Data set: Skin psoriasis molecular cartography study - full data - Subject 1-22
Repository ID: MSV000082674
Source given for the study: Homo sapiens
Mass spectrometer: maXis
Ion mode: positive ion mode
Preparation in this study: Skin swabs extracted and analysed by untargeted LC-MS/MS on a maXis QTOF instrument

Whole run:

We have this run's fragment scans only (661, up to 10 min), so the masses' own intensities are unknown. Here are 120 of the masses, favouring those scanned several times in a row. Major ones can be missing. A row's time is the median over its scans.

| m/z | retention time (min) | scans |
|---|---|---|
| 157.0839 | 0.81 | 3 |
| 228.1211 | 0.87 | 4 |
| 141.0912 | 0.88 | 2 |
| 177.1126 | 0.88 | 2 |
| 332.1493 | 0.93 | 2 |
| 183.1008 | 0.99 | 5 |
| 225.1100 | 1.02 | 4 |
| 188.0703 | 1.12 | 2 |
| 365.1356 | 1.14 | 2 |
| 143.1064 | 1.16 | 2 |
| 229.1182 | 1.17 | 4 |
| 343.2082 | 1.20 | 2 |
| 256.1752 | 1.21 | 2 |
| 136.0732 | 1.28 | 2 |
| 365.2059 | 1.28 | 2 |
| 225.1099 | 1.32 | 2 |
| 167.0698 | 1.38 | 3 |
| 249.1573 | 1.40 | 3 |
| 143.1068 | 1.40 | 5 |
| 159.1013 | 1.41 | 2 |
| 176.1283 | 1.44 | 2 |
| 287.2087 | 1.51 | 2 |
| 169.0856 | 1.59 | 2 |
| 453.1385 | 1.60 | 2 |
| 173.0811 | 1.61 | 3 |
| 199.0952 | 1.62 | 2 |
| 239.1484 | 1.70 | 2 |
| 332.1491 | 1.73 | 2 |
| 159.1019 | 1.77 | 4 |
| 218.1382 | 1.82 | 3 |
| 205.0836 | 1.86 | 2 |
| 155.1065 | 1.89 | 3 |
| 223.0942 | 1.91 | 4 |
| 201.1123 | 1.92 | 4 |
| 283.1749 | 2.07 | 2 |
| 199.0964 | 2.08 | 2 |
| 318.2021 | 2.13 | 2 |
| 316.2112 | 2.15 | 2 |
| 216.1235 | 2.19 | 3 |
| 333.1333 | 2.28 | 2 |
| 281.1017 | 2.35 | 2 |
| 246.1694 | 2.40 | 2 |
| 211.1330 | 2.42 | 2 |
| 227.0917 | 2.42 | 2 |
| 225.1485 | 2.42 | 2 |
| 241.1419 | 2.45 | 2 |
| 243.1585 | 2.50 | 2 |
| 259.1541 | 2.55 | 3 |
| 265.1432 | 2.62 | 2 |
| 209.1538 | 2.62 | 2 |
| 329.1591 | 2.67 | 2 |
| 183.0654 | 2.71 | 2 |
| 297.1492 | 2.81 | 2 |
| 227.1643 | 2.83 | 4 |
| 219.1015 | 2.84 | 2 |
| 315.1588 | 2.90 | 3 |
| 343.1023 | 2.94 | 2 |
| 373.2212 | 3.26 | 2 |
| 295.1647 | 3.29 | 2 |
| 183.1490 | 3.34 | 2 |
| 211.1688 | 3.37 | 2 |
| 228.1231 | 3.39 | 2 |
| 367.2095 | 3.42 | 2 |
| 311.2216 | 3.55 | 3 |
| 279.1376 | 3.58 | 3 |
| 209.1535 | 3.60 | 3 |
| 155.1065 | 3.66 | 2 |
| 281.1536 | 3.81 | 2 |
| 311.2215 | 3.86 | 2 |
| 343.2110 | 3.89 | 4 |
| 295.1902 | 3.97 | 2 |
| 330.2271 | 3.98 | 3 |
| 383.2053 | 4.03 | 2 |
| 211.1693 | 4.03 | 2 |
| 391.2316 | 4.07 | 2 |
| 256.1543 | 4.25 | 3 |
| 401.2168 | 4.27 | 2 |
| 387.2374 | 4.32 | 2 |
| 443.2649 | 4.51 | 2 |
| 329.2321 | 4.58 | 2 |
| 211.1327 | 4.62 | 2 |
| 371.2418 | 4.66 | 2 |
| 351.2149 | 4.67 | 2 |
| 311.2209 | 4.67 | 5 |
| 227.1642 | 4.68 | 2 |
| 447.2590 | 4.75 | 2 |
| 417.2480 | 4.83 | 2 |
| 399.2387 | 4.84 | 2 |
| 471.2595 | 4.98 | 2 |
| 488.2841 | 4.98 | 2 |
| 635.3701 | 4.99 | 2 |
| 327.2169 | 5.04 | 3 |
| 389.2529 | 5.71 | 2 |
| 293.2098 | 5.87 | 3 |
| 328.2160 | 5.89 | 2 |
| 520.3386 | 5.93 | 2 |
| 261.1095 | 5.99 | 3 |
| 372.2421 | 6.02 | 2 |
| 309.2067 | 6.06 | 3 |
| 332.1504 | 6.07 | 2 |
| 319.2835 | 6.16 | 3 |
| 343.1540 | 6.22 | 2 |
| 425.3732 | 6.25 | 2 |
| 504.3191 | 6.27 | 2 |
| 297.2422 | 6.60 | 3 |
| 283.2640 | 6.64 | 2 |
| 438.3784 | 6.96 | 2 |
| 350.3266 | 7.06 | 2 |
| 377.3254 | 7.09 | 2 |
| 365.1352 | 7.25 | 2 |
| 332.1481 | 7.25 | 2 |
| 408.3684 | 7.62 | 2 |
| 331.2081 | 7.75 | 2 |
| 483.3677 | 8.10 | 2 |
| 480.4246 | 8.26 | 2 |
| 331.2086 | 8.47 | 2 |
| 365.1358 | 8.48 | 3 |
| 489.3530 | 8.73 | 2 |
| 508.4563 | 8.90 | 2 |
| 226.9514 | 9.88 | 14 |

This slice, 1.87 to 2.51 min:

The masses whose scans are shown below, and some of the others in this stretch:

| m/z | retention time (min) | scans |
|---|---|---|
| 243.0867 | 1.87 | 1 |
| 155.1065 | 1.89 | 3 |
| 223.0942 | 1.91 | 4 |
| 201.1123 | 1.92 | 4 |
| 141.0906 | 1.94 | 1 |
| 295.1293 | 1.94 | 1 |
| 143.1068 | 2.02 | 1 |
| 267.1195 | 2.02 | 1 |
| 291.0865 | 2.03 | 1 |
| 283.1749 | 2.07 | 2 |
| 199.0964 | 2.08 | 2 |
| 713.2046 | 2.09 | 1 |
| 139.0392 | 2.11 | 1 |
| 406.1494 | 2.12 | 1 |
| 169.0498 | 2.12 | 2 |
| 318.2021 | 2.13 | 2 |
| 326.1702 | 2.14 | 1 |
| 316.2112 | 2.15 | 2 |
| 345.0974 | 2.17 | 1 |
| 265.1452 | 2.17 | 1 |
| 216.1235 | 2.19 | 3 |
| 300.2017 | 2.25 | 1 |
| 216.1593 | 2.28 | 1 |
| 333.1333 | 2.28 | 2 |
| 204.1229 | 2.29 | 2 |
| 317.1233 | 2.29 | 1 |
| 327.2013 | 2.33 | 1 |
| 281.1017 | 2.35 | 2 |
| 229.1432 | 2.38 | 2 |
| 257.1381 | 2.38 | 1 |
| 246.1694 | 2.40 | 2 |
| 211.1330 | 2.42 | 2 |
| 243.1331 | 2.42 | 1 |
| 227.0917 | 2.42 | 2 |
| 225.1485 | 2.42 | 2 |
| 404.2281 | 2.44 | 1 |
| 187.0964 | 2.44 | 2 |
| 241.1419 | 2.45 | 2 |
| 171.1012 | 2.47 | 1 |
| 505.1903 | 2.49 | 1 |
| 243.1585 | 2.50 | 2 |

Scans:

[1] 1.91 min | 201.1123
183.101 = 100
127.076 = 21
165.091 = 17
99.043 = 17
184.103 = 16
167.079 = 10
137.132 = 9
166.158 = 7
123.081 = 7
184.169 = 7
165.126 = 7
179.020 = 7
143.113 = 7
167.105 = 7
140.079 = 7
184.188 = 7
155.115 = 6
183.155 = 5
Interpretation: Composition C10H17O4+; not identified further. Confidence 0.97.
Peaks: 99.043 = C5H7O2+; 123.081 = C8H11O+ (loss of C2H6O3); 127.076 = C7H11O2+ (loss of C3H6O2); 165.091 = C10H13O2+ (loss of 2 H2O); 183.101 = C10H15O3+ (loss of H2O)

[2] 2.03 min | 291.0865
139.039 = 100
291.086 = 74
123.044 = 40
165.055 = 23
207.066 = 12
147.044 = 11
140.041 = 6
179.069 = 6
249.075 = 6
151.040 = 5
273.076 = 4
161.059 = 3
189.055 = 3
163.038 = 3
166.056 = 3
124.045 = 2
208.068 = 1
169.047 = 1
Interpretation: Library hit: epicatechin; C15H14O6; [M+H]+; Oc1cc(O)c2c(c1)OC(c1ccc(O)c(O)c1)C(O)C2. The isomer 3`,4,4`,5,7-Pentahydroxyflavan (Oc1cc(O)c2c(c1)OC(c1ccc(O)c(O)c1)CC2O) fits about as well.
Peaks: 123.044 = C7H7O2+; 139.039 = C7H7O3+; 147.044 = C9H7O2+; 151.040 = C8H7O3+; 161.059 = C10H9O2+; 163.038 = C9H7O3+; 165.055 = C9H9O3+; 179.069 = C10H11O3+; 189.055 = C11H9O3+; 207.066 = C11H11O4+ (loss of C4H4O2); 249.075 = C13H13O5+ (loss of C2H2O); 273.076 = C15H13O5+ (loss of H2O); 291.086 = precursor

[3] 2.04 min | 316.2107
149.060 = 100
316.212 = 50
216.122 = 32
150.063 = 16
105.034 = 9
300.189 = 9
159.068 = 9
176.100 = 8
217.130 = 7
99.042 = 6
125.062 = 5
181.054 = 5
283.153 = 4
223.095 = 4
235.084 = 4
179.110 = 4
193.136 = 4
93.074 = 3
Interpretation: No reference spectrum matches. Tentative formulas, best first: C16H30NO5+, score 0.40.

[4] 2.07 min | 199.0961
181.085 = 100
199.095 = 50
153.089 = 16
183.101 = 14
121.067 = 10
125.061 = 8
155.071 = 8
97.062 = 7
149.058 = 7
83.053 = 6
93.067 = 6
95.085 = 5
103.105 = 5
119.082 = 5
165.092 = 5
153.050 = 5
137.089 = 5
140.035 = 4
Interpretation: Ion C10H15O4+, likely [M+H]+ of C10H14O4; structure open. Confidence 0.84.
Peaks: 95.085 = C7H11+; 125.061 = C7H9O2+ (loss of C3H6O2); 155.071 = C8H11O3+ (loss of C2H4O); 181.085 = C10H13O3+ (loss of H2O); 199.095 = precursor
Chance of each structure for C10H14O4 [M+H]+: Xylapyrone E, COc1cc(CCCCO)oc(=O)c1 0.09; Annularin A, CCC(O)c1oc(=O)cc(OC)c1C 0.04; something else 0.87

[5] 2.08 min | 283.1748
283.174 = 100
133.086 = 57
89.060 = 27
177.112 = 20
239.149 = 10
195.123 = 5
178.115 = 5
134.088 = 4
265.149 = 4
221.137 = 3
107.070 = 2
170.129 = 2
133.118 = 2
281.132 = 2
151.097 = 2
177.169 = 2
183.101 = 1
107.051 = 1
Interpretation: C12H26O7, seen as [M+H]+; assigned to Hexaethylene glycol, OCCOCCOCCOCCOCCOCCO. Confidence 0.93.
Peaks: 89.060 = C4H9O2+ (*CCOCCO); 107.070 = C4H11O3+ (*OCCOCCO); 133.086 = C6H13O3+ (*CCOCCOCCO); 177.112 = C8H17O4+ (*CCOCCOCCOCCO); 195.123 = C8H19O5+ (*OCCOCCOCCOCCO); 221.137 = C10H21O5+ (*CCOCCOCCOCCOCCO); 239.149 = C10H23O6+ (loss of C2H4O); 283.174 = precursor
Chance of each structure for C12H26O7 [M+H]+: Hexaethylene glycol, OCCOCCOCCOCCOCCOCCO 0.93; something else 0.07

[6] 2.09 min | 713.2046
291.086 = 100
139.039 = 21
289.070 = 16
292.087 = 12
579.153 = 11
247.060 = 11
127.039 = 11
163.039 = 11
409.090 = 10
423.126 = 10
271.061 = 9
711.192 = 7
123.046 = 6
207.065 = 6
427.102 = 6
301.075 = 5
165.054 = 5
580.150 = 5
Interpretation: Ion C35H37O16+, likely [M+H]+ of C35H36O16; structure open. Confidence 0.90.
Peaks: 127.039 = C6H7O3+; 139.039 = C7H7O3+; 163.039 = C9H7O3+; 165.054 = C9H9O3+; 207.065 = C11H11O4+; 247.060 = C13H11O5+; 271.061 = C15H11O5+; 289.070 = C15H13O6+; 291.086 = C15H15O6+; 301.075 = C9H17O11+; 409.090 = C22H17O8+; 423.126 = C20H23O10+; 427.102 = C22H19O9+; 579.153 = C30H27O12+

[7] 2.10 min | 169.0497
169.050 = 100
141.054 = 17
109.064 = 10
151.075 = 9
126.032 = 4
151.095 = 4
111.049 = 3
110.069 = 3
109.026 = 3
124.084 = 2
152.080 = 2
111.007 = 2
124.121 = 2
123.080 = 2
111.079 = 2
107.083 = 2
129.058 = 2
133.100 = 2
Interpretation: Ion C8H9O4+, likely [M+H]+ of C8H8O4; structure open. Confidence 0.89.
Peaks: 111.007 = C5H3O3+ (loss of C3H6O); 126.032 = C6H6O3+•; 141.054 = C7H9O3+ (loss of CO); 169.050 = precursor

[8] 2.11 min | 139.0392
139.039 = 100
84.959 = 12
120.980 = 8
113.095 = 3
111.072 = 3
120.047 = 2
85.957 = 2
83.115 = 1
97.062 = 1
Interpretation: Composition C7H7O3+; not identified further. This scan alone may not settle the call.

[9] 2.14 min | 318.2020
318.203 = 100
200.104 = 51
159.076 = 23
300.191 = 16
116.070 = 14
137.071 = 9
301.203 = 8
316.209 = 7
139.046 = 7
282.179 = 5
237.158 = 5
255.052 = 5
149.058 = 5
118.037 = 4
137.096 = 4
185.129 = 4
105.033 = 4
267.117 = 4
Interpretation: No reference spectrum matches. Tentative formulas, best first: C14H28N3O5+, score 0.84. The first would be C14H27N3O5 as [M+H]+. Under C14H28N3O5+: fragment formulas: 300.191 C14H26N3O4+, 282.179 C14H24N3O3+, 185.129 C9H17N2O2+, 159.076 C6H11N2O3+, 137.096 C9H13O+, 137.071 C7H9N2O+, 116.070 C5H10NO2+, 105.033 C7H5O+. Neutral losses: H2O to 300.191.

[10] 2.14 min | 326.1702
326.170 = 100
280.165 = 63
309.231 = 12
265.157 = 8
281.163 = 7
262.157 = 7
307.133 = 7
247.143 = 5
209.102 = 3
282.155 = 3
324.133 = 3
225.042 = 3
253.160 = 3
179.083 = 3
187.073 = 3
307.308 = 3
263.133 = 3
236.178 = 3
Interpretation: Ion C15H24N3O5+, likely [M+H]+ of C15H23N3O5; structure open. This scan alone may not settle the call. Confidence 0.76.
Peaks: 247.143 = C14H19N2O2+ (loss of CH5NO3); 280.165 = C14H22N3O3+ (loss of CH2O2); 326.170 = precursor
Chance of each structure for C15H23N3O5 [M+H]+: O=C(O)CCCCCCCC(=O)NC(Cc1cnc[nH]1)C(=O)O (in silico) 0.14; something else 0.86

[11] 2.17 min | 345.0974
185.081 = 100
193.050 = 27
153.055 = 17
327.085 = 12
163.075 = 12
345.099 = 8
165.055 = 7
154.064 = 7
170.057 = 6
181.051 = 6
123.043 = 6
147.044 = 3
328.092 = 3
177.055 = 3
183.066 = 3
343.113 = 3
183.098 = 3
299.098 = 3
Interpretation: Ion C18H17O7+, likely [M+H]+ of C18H16O7; structure open.

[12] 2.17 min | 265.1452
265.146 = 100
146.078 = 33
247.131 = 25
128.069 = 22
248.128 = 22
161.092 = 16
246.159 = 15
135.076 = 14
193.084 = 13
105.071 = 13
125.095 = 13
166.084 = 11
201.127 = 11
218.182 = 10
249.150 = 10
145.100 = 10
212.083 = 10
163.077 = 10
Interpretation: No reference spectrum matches. No formula scored well. Low-mass fragments fit 105.071 C8H9+.

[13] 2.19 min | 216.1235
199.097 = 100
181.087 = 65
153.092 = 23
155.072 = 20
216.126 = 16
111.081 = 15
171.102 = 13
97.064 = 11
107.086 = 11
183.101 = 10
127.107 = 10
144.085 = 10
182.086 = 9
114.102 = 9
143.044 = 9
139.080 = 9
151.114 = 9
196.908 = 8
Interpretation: Best ion formula, uncertain: C10H18NO4+. Confidence 0.88.
Peaks: 97.064 = C6H9O+; 107.086 = C8H11+; 111.081 = C7H11O+; 153.092 = C9H13O2+ (loss of CH5NO2); 171.102 = C9H15O3+ (loss of CH3NO); 181.087 = C10H13O3+ (loss of H2O + NH3); 199.097 = C10H15O4+ (loss of NH3)
Chance of each structure for C10H14O4 [M+NH4]+: 1,6,8-trimethyl-3,9-dioxabicyclo[4.2.1]nonane-2,4-dione, CC1CC2(C)CC(=O)OC(=O)C1(C)O2 0.15; something else 0.85

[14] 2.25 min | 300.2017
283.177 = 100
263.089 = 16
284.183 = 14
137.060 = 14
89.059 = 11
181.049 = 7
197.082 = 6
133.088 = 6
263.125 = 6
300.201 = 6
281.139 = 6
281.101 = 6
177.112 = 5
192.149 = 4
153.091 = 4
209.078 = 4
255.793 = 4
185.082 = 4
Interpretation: Likely Hexaethylene glycol, OCCOCCOCCOCCOCCOCCO (C12H26O7, [M+NH4]+). Confidence 0.85. Class: Organooxygen compounds. This scan alone may not settle the call.
Peaks: 89.059 = C4H9O2+ (*CCOCCO); 137.060 = C8H9O2+; 153.091 = C9H13O2+; 283.177 = C12H27O7+ (loss of NH3); 300.201 = precursor
Chance of each structure for C12H26O7 [M+NH4]+: Hexaethylene glycol, OCCOCCOCCOCCOCCOCCO 0.85; something else 0.15

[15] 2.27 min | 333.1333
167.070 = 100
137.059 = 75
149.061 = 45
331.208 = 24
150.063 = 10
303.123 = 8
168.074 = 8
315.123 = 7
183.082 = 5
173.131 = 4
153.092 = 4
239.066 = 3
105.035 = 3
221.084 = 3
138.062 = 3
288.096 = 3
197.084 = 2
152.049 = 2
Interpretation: Composition C18H21O6+; not identified further. Confidence 1.00.
Peaks: 137.059 = C8H9O2+; 149.061 = C9H9O2+; 167.070 = C9H11O3+; 173.131 = C13H17+; 303.123 = C17H19O5+ (loss of CH2O); 315.123 = C18H19O5+ (loss of H2O)

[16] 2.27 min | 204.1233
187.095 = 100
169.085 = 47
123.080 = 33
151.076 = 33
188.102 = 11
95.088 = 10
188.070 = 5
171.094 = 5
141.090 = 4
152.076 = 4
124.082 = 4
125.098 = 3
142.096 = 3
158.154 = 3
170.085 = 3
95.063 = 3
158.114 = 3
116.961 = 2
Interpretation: Ion C9H18NO4+, likely [M+NH4]+ of C9H14O4; structure open. Confidence 0.95.
Peaks: 123.080 = C8H11O+; 141.090 = C8H13O2+ (loss of CH5NO2); 151.076 = C9H11O2+ (loss of 2 H2O + NH3); 169.085 = C9H13O3+ (loss of H2O + NH3); 187.095 = C9H15O4+ (loss of NH3)

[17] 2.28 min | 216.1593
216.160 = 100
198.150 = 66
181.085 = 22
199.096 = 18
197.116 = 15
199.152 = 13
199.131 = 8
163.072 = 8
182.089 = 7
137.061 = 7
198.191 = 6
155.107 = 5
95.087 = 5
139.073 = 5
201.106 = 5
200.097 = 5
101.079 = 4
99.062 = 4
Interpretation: Ion C11H22NO3+, likely [M+H]+ of C11H21NO3; structure open.

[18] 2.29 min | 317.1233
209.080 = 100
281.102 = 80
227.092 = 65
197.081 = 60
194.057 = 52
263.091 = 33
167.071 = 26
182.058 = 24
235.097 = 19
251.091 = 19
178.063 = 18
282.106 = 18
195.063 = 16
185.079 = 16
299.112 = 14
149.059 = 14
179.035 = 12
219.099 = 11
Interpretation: Ion C14H21O8+, likely [M+H]+ of C14H20O8; structure open. Confidence 0.86.
Peaks: 149.059 = C9H9O2+; 167.071 = C9H11O3+; 178.063 = C10H10O3+•; 182.058 = C9H10O4+•; 185.079 = C9H13O4+; 194.057 = C10H10O4+•; 197.081 = C10H13O4+; 209.080 = C11H13O4+; 227.092 = C11H15O5+ (loss of C3H6O3); 235.097 = C13H15O4+; 251.091 = C13H15O5+; 263.091 = C14H15O5+ (loss of 3 H2O); 281.102 = C14H17O6+ (loss of 2 H2O); 299.112 = C14H19O7+ (loss of H2O)

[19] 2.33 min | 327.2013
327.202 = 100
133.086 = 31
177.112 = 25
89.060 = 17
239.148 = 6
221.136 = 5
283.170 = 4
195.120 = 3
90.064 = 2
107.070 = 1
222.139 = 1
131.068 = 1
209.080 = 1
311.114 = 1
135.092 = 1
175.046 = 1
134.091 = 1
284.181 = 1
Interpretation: C14H30O8, seen as [M+H]+; assigned to heptaethylene glycol, OCCOCCOCCOCCOCCOCCOCCO. Confidence 0.94. Class: Organooxygen compounds.
Peaks: 89.060 = C4H9O2+ (*CCOCCO); 107.070 = C4H11O3+ (*OCCOCCO); 133.086 = C6H13O3+ (*CCOCCOCCO); 177.112 = C8H17O4+ (*CCOCCOCCOCCO); 239.148 = C10H23O6+ (*OCCOCCOCCOCCOCCO); 327.202 = precursor
Chance of each structure for C14H30O8 [M+H]+: heptaethylene glycol, OCCOCCOCCOCCOCCOCCOCCO 0.94; something else 0.06

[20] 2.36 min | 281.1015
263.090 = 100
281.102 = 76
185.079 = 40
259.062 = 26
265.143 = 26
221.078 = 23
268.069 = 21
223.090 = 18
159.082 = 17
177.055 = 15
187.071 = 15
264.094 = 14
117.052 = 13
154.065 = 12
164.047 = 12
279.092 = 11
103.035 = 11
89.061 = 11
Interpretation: Elutes with scan 18, and the two masses fit one molecule, C14H20O8, as [M+H]+ there and [M+H-2H2O]+ here. So this ion is probably C14H17O6+.

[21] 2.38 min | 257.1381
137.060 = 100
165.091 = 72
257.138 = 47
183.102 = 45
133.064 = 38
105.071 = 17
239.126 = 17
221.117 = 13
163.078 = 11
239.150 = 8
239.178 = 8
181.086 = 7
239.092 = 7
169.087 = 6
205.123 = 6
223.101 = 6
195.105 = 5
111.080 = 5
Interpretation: Tentatively 2-[4-(3-Hydroxypropyl)-2-methoxyphenoxy]-1,3-propanediol, COc1cc(CCCO)ccc1OC(CO)CO (C13H20O5, [M+H]+). Confidence 0.61.
Peaks: 111.080 = C7H11O+; 133.064 = C9H9O+; 137.060 = C8H9O2+; 165.091 = C10H13O2+ (loss of C3H8O3); 169.087 = C9H13O3+ (loss of C4H8O2); 181.086 = C10H13O3+ (loss of C3H8O2); 183.102 = C10H15O3+ (loss of C3H6O2); 221.117 = C13H17O3+ (loss of 2 H2O); 239.126 = C13H19O4+ (loss of H2O); 257.138 = precursor
Chance of each structure for C13H20O5 [M+H]+: 2-[4-(3-Hydroxypropyl)-2-methoxyphenoxy]-1,3-propanediol, COc1cc(CCCO)ccc1OC(CO)CO 0.61; something else 0.39

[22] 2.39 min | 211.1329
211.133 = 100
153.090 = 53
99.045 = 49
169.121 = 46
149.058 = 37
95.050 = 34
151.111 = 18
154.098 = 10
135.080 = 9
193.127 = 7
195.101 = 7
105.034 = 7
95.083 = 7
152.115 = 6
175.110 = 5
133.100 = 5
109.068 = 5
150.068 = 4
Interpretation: Ion C12H19O3+, likely [M+H]+ of C12H18O3; structure open. Confidence 0.94.
Peaks: 95.050 = C6H7O+; 99.045 = C5H7O2+; 105.034 = C7H5O+; 133.100 = C10H13+ (loss of C2H6O3); 135.080 = C9H11O+ (loss of C3H8O2); 149.058 = C9H9O2+; 151.111 = C10H15O+ (loss of C2H4O2); 153.090 = C9H13O2+ (loss of C3H6O); 169.121 = C10H17O2+ (loss of C2H2O); 195.101 = C11H15O3+ (loss of CH4); 211.133 = precursor

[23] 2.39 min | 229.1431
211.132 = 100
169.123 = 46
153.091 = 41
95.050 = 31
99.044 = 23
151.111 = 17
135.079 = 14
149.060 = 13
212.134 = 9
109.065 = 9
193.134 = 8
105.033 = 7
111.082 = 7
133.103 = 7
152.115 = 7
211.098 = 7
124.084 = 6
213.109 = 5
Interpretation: Composition C12H21O4+; not identified further. Confidence 1.00.
Peaks: 95.050 = C6H7O+; 99.044 = C5H7O2+; 105.033 = C7H5O+; 109.065 = C7H9O+; 135.079 = C9H11O+; 149.060 = C9H9O2+; 151.111 = C10H15O+ (loss of C2H6O3); 153.091 = C9H13O2+ (loss of C3H8O2); 169.123 = C10H17O2+ (loss of C2H4O2); 211.132 = C12H19O3+ (loss of H2O)

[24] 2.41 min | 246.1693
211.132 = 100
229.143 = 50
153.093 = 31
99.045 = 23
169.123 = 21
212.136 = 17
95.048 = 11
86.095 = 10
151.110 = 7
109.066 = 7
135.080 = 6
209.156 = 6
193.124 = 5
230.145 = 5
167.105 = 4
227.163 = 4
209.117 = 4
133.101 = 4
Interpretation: Ion C12H24NO4+, likely [M+NH4]+ of C12H20O4; structure open. Confidence 0.98.
Peaks: 95.048 = C6H7O+; 99.045 = C5H7O2+; 109.066 = C7H9O+; 135.080 = C9H11O+; 169.123 = C10H17O2+ (loss of C2H7NO2); 211.132 = C12H19O3+ (loss of H2O + NH3); 229.143 = C12H21O4+ (loss of NH3)

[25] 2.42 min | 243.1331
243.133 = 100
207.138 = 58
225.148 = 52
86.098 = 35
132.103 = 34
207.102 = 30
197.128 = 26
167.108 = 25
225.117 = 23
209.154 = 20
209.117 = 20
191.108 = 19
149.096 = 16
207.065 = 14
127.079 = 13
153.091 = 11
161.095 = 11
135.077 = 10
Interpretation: Composition C11H19N2O4+; not identified further. This scan alone may not settle the call.

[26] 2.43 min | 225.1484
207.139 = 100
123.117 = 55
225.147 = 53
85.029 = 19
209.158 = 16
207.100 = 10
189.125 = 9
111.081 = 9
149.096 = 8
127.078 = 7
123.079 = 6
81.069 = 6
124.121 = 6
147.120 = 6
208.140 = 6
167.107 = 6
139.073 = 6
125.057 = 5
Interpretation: Ion C13H21O3+, likely [M+H]+ of C13H20O3; structure open. Confidence 0.94.
Peaks: 81.069 = C6H9+; 85.029 = C4H5O2+; 111.081 = C7H11O+; 123.117 = C9H15+; 149.096 = C10H13O+ (loss of C3H8O2); 167.107 = C10H15O2+ (loss of C3H6O); 207.139 = C13H19O2+ (loss of H2O); 225.147 = precursor
Chance of each structure for C13H20O3 [M+H]+: CC(=O)CC(=O)C1=C(C)CC(O)CC1(C)C 0.05; CC(=O)C=CC(=O)C1(C)CC(O)CC1(C)C 0.03; CC1=CC(=O)C2C(C)(C)CC(O)CC2(C)O1 (in silico) 0.03; something else 0.89

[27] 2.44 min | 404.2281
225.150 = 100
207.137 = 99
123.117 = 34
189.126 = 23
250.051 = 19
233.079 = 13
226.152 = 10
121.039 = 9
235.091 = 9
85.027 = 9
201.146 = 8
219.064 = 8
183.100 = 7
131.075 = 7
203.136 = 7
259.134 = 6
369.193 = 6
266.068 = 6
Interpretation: Ion C19H34NO8+, likely [M+NH4]+ of C19H30O8; structure open. Confidence 0.81.
Peaks: 123.117 = C9H15+; 183.100 = C10H15O3+; 189.126 = C13H17O+; 207.137 = C13H19O2+; 219.064 = C12H11O4+; 225.150 = C13H21O3+; 259.134 = C16H19O3+; 369.193 = C19H29O7+ (loss of H2O + NH3)
Chance of each structure for C19H30O8 [M+NH4]+: Sonchuionoside C, CC(=O)C=CC1=C(C)C(O)C(OC2OC(CO)C(O)C(O)C2O)CC1(C)C 0.16; CC(=O)C=CC12OC1(C)CC(OC1OC(CO)C(O)C(O)C1O)CC2(C)C 0.13; CC(=O)C=CC1=C(C)C(OC2OC(CO)C(O)C(O)C2O)C(O)CC1(C)C 0.08; CC(=O)C=C(O)C1=C(C)CC(OC2OC(CO)C(O)C(O)C2O)CC1(C)C 0.06; something else 0.57

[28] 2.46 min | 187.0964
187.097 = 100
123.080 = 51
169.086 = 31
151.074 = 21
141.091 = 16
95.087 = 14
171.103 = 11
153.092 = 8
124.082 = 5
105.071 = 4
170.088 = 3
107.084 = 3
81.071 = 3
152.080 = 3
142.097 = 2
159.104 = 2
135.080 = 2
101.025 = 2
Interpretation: Ion C9H15O4+, likely [M+H]+ of C9H14O4; structure open. Confidence 0.94.
Peaks: 81.071 = C6H9+; 95.087 = C7H11+ (loss of C2H4O4); 107.084 = C8H11+ (loss of CH4O4); 123.080 = C8H11O+ (loss of CH2O2 + H2O); 141.091 = C8H13O2+ (loss of CH2O2); 151.074 = C9H11O2+ (loss of 2 H2O); 169.086 = C9H13O3+ (loss of H2O); 187.097 = precursor
Chance of each structure for C9H14O4 [M+H]+: 3-(7-oxooxepan-2-yl)propanoic acid, O=C(O)CCC1CCCCC(=O)O1 0.06; something else 0.94

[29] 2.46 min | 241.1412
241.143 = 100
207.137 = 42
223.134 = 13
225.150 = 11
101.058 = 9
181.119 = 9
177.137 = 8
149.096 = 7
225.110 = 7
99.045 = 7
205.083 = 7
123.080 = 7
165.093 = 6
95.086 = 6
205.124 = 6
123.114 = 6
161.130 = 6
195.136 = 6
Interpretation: Best ion formula, uncertain: C13H21O4+. This scan alone may not settle the call.

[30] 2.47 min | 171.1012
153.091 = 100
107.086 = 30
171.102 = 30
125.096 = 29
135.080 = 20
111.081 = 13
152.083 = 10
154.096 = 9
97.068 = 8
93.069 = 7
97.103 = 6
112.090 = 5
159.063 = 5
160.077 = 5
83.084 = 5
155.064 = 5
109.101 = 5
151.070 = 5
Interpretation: Composition C9H15O3+; not identified further. Confidence 1.00.
Peaks: 83.084 = C6H11+ (loss of C3H4O3); 93.069 = C7H9+ (loss of C2H6O3); 107.086 = C8H11+ (loss of CH2O2 + H2O); 109.101 = C8H13+ (loss of CH2O3); 111.081 = C7H11O+ (loss of C2H4O2); 125.096 = C8H13O+ (loss of CH2O2); 135.080 = C9H11O+ (loss of 2 H2O); 153.091 = C9H13O2+ (loss of H2O); 171.102 = precursor

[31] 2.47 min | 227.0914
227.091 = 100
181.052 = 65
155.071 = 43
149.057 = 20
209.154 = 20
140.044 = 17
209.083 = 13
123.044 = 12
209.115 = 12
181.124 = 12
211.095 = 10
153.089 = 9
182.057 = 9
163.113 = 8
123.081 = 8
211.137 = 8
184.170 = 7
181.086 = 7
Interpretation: Ion C11H15O5+, likely [M+H]+ of C11H14O5; structure open.

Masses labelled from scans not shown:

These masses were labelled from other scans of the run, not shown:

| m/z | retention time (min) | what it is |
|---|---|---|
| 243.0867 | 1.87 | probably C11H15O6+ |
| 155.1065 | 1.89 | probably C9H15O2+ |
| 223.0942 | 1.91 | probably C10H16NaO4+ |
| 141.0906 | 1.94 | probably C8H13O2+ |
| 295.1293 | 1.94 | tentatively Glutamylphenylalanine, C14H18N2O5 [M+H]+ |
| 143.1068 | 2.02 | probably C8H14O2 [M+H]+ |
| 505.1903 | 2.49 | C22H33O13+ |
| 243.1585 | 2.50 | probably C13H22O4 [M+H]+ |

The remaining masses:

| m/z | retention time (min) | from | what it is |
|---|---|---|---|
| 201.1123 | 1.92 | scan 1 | C10H17O4+ |
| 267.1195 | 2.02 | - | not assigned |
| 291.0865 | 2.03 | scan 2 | putatively epicatechin or an isomer, C15H14O6 [M+H]+ |
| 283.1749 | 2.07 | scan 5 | Hexaethylene glycol, C12H26O7 [M+H]+, usually a lab contaminant |
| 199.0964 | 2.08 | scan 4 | probably C10H14O4 [M+H]+ |
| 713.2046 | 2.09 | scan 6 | probably C35H36O16 [M+H]+ |
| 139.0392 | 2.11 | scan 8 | probably C7H7O3+ |
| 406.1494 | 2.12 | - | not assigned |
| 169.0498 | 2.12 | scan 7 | probably C8H8O4 [M+H]+ |
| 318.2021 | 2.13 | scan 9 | not assigned |
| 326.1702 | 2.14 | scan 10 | probably C15H23N3O5 [M+H]+ |
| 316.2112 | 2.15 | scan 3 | not assigned |
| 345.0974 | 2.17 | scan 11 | probably C18H16O7 [M+H]+ |
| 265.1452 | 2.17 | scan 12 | not assigned |
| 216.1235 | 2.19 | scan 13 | tentatively C10H18NO4+ |
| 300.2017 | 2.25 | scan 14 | likely Hexaethylene glycol, C12H26O7 [M+NH4]+, usually a lab contaminant |
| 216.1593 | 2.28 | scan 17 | probably C11H21NO3 [M+H]+ |
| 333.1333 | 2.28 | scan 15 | C18H21O6+ |
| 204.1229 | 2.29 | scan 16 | probably C9H14O4 [M+NH4]+ |
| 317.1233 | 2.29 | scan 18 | probably C14H20O8 [M+H]+ |
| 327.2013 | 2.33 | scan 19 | heptaethylene glycol, C14H30O8 [M+H]+, usually a lab contaminant |
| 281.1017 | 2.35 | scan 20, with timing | probably [M+H-2H2O]+ of the molecule that gives 317.1233 (C14H20O8) |
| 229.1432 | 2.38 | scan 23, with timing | probably [M+H]+ of the molecule that gives 246.1694 (C12H20O4) |
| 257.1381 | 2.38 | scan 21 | tentatively 2-[4-(3-Hydroxypropyl)-2-methoxyphenoxy]-1,3-propanediol, C13H20O5 [M+H]+ |
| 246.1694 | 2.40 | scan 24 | probably C12H20O4 [M+NH4]+ |
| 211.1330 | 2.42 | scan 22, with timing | probably [M+H-H2O]+ of the molecule that gives 246.1694 (C12H20O4) |
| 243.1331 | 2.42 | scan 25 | probably C11H19N2O4+ |
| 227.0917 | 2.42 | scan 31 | probably C11H14O5 [M+H]+ |
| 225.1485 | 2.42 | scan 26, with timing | probably [M+H-H2O]+ of the molecule that gives 243.1585 (C13H22O4) |
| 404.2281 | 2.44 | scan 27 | probably C19H30O8 [M+NH4]+ |
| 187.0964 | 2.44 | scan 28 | probably C9H14O4 [M+H]+ |
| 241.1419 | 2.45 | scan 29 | tentatively C13H21O4+ |
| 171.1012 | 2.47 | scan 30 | C9H15O3+ |

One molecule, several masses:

- At 2.29 min, 2 masses probably come from one molecule, C14H20O8: 317.1233 [M+H]+ and 281.1017 [M+H-2H2O]+.
- At 2.40 min, 3 masses probably come from one molecule, C12H20O4: 246.1694 [M+NH4]+, 229.1432 [M+H]+ and 211.1330 [M+H-H2O]+.
- At 2.50 min, 2 masses probably come from one molecule, C13H22O4: 243.1585 [M+H]+ and 225.1485 [M+H-H2O]+.